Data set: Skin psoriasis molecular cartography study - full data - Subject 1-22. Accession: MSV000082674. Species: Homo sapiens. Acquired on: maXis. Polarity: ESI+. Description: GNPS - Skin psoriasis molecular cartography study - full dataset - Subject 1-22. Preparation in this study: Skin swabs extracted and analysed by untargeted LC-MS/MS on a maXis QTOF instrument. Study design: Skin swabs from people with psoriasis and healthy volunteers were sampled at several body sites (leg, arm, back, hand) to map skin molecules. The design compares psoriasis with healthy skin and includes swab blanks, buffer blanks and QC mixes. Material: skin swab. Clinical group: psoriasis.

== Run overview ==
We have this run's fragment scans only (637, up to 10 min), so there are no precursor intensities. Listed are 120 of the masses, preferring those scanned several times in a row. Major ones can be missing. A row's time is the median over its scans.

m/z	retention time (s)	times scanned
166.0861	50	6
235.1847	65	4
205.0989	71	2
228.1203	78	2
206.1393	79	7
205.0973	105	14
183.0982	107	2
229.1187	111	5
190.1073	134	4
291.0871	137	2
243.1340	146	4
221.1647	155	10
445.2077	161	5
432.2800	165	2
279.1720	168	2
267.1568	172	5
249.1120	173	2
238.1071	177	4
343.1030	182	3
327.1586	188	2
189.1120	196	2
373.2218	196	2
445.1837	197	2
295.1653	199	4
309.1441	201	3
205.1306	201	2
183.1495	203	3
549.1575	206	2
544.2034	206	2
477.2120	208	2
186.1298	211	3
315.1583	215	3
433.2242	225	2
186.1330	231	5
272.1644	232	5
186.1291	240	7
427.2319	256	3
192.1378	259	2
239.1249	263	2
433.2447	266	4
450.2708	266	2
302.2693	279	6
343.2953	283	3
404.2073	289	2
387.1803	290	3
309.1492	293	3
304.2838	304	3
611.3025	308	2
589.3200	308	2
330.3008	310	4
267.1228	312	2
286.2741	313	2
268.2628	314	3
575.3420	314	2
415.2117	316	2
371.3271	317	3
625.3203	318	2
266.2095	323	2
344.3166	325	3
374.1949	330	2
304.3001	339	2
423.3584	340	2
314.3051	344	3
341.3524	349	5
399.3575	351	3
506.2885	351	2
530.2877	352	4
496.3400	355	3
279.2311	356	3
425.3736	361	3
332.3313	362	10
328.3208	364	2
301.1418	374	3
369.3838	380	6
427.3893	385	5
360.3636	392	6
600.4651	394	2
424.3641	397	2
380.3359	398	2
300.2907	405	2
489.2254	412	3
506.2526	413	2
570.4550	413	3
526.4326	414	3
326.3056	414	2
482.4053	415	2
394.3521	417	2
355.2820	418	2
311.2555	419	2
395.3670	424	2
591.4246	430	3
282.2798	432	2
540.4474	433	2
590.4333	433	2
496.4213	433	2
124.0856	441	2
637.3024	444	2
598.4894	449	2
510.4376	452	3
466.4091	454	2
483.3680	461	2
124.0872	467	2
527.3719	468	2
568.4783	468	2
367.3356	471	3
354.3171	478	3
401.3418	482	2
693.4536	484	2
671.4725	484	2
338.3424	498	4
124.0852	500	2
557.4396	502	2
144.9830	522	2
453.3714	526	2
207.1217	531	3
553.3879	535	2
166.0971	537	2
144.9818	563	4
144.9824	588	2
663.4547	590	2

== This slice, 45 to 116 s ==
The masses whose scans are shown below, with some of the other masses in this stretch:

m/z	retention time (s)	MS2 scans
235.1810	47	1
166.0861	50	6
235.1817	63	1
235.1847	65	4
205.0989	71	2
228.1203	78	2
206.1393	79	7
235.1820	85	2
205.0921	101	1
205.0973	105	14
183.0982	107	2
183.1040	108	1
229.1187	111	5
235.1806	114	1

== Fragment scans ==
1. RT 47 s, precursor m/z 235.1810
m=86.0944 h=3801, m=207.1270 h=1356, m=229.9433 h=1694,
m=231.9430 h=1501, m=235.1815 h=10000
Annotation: Ion formula probably C14H23N2O+.

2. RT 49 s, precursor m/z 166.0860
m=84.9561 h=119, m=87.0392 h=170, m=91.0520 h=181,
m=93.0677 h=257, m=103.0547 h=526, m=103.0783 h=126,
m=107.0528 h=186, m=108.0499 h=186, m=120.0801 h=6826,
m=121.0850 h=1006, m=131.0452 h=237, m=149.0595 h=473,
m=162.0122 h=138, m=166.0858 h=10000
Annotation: The ion is C9H12NO2+. Class: Carboxylic acids and derivatives. A better scan would help confirm this.
Annotated peaks:
- m/z 103.0547 C8H7+ loss of CH5NO2
- m/z 120.0801 C8H10N+ loss of CH2O2
- m/z 149.0595 C9H9O2+ loss of NH3
- m/z 166.0858 C9H12NO2+ (precursor)

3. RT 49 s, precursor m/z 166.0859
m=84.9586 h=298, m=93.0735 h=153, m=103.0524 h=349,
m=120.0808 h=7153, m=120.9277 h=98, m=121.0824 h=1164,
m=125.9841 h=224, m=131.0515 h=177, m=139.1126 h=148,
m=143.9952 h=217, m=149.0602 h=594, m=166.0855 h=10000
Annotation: Phenylalanine, NC(Cc1ccccc1)C(=O)O; C9H11NO2, [M+H]+. No standard was run. A better scan would help confirm this.
Annotated peaks:
- m/z 120.0808 C8H10N+ phenylalanine immonium
- m/z 149.0602 C9H9O2+ loss of NH3
- m/z 166.0855 C9H12NO2+ (precursor)
Possible structures for C9H11NO2 [M+H]+ (probability):
- Phenylalanine, NC(Cc1ccccc1)C(=O)O 91%
- none of these 9%

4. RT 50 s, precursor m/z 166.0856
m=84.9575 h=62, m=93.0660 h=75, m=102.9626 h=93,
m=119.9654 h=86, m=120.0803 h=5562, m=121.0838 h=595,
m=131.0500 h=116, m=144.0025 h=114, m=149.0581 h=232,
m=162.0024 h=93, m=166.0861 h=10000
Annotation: Ion formula probably C9H12NO2+. A better scan would help confirm this.
Annotated peaks:
- m/z 120.0803 C8H10N+ loss of CH2O2
- m/z 166.0861 C9H12NO2+ (precursor)
Possible structures (probability):
- Cinnamic acid, O=C(O)C=Cc1ccccc1 as [M+NH4]+ 26%
- Phenylalanine, NC(Cc1ccccc1)C(=O)O as [M+H]+ 5%
- none of these 69%

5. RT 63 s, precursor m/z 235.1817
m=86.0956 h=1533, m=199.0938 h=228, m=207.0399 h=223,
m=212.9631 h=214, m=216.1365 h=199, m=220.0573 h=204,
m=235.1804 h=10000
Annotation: Ion formula probably C14H23N2O+.
Annotated peaks:
- m/z 86.0956 C5H12N+
- m/z 235.1804 C14H23N2O+ (precursor)

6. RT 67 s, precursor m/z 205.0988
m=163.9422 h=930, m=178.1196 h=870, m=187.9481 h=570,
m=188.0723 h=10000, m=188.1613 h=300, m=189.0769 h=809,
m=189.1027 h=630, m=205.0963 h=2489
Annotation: Ion formula probably C11H13N2O2+. A better scan would help confirm this.

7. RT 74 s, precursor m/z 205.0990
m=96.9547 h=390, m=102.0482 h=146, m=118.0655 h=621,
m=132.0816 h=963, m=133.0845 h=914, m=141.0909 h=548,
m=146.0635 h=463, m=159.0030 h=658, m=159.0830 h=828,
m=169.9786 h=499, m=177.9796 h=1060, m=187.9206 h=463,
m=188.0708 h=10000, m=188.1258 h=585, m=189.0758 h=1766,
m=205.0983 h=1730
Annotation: Fragments with one fitting formula: 132.0816 C9H10N+, 118.0655 C8H8N+.

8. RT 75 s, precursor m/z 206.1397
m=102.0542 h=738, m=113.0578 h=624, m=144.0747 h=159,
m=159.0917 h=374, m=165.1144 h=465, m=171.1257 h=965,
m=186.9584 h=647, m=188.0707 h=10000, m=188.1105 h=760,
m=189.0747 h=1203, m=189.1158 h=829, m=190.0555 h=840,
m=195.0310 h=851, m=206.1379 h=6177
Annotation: The ion is C9H20NO4+. A better scan would help confirm this. Much of the strong signal is not assigned to this ion.

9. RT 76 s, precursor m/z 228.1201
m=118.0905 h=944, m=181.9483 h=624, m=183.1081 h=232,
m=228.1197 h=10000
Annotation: Ion formula probably C9H19NNaO4+. Another ion of the same compound would help confirm this.

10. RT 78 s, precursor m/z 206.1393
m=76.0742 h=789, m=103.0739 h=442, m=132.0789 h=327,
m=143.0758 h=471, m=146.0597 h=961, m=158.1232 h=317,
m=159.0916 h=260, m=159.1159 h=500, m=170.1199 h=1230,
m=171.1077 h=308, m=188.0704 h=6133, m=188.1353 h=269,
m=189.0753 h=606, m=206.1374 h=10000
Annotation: The ion is C9H20NO4+.

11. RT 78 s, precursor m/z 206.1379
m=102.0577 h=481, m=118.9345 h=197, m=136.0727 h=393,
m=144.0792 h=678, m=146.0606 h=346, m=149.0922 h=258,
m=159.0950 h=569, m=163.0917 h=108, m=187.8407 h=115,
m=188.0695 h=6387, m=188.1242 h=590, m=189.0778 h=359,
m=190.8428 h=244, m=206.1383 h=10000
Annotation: The ion is C9H20NO4+. A better scan would help confirm this.

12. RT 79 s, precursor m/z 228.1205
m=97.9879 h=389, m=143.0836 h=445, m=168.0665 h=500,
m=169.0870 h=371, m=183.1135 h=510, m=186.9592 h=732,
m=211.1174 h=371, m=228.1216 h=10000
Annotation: The ion is C9H19NNaO4+. Another ion of the same compound would help confirm this.

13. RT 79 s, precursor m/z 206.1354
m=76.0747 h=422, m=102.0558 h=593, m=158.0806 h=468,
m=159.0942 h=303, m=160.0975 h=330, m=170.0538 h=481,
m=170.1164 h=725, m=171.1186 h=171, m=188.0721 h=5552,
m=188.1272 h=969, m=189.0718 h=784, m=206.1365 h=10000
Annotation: No confident match or formula.

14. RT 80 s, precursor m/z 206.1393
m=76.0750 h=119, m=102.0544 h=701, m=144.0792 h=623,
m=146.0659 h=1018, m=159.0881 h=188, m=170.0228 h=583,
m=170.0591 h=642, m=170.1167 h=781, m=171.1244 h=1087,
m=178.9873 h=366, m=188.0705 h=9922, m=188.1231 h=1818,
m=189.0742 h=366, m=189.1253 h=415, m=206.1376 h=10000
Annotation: Ion formula probably C9H20NO4+. Much of the strong signal is not assigned to this ion.

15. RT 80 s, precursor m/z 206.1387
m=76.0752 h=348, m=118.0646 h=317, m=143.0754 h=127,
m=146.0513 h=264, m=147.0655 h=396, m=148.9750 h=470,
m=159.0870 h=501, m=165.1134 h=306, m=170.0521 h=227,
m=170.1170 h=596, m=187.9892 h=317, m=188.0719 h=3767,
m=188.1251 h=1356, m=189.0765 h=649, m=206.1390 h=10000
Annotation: Ion formula probably C9H20NO4+.

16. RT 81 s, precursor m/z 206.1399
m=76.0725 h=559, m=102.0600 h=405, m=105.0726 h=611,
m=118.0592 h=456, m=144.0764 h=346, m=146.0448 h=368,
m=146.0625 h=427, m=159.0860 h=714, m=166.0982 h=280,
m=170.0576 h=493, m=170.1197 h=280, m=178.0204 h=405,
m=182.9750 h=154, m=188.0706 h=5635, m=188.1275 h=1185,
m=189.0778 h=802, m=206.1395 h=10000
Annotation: The ion is C9H20NO4+.

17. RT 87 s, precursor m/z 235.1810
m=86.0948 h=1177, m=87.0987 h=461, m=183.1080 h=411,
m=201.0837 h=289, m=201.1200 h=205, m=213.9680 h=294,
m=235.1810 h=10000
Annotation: Ion formula probably C14H23N2O+. A better scan would help confirm this.

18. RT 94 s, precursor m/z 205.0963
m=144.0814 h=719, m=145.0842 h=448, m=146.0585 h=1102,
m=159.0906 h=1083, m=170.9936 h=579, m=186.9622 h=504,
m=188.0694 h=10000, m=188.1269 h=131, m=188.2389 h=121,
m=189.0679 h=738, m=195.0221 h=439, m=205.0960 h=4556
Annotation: Tentatively Tryptophan, NC(Cc1c[nH]c2ccccc12)C(=O)O or a related isomer (C11H12N2O2, [M+H]+). A better scan would help confirm this.
Annotated peaks:
- m/z 144.0814 C10H10N+ loss of CH3NO2
- m/z 159.0906 C10H11N2+ loss of CH2O2
- m/z 188.0694 C11H10NO2+ loss of NH3
- m/z 205.0960 C11H13N2O2+ (precursor)
Possible structures for C11H12N2O2 [M+H]+ (probability):
- Tryptophan, NC(Cc1c[nH]c2ccccc12)C(=O)O 41%
- 2-(1H-indol-3-ylmethylamino)acetic acid, O=C(O)CNCc1c[nH]c2ccccc12 9%
- none of these 50%

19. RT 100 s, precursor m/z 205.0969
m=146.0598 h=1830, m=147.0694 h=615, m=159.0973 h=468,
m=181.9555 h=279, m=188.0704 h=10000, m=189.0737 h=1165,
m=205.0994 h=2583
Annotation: [M+H]+ of C11H12N2O2, probably Tryptophan, NC(Cc1c[nH]c2ccccc12)C(=O)O.
Annotated peaks:
- m/z 146.0598 C9H8NO+ loss of C2H5NO
- m/z 188.0704 C11H10NO2+ loss of NH3
- m/z 205.0994 C11H13N2O2+ (precursor)
Possible structures for C11H12N2O2 [M+H]+ (probability):
- Tryptophan, NC(Cc1c[nH]c2ccccc12)C(=O)O 77%
- none of these 23%

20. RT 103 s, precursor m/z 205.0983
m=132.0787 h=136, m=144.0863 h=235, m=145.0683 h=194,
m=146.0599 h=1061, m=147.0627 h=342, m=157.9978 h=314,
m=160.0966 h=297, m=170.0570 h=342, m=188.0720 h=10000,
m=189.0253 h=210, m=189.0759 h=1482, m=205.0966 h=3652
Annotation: The ion is C11H13N2O2+. A better scan would help confirm this.

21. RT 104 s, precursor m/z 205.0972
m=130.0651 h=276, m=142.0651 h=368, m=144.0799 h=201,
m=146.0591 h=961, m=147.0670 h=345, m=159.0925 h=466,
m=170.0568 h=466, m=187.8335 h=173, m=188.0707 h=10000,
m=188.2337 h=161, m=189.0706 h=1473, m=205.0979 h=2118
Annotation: [M+H]+ of C11H12N2O2, probably Tryptophan, NC(Cc1c[nH]c2ccccc12)C(=O)O.
Annotated peaks:
- m/z 146.0591 C9H8NO+ loss of C2H5NO
- m/z 159.0925 C10H11N2+ tryptophan immonium
- m/z 188.0707 C11H10NO2+ loss of NH3
- m/z 205.0979 C11H13N2O2+ (precursor)
Possible structures for C11H12N2O2 [M+H]+ (probability):
- Tryptophan, NC(Cc1c[nH]c2ccccc12)C(=O)O 82%
- none of these 18%

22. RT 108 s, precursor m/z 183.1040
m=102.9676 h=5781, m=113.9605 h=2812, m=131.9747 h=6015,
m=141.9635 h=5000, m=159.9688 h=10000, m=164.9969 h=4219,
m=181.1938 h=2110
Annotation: Reads as inorganic or metal-containing ion. A better scan would help confirm this.

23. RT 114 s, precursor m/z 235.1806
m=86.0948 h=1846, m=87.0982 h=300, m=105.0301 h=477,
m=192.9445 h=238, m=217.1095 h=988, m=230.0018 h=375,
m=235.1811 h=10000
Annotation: Ion formula probably C14H23N2O+. A better scan would help confirm this.

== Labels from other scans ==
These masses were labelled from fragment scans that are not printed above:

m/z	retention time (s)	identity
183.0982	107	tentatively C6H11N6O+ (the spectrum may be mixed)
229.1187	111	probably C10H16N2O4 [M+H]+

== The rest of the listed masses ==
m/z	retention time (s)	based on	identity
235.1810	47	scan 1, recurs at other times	tentatively C14H23N2O+ (perhaps background, or a peak's tail)
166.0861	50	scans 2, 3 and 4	likely Phenylalanine, C9H11NO2 [M+H]+
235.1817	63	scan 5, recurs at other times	tentatively C14H23N2O+ (perhaps background, or a peak's tail)
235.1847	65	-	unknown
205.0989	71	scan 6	tentatively C11H13N2O2+
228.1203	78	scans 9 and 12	tentatively C9H19NNaO4+
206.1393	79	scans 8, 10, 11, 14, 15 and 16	probably C9H20NO4+ (the spectrum may be mixed)
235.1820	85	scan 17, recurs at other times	tentatively C14H23N2O+ (perhaps background, or a peak's tail)
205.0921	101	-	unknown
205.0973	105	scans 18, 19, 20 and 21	likely Tryptophan, C11H12N2O2 [M+H]+
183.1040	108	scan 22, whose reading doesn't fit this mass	unknown
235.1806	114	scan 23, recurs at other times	tentatively C14H23N2O+ (perhaps background, or a peak's tail)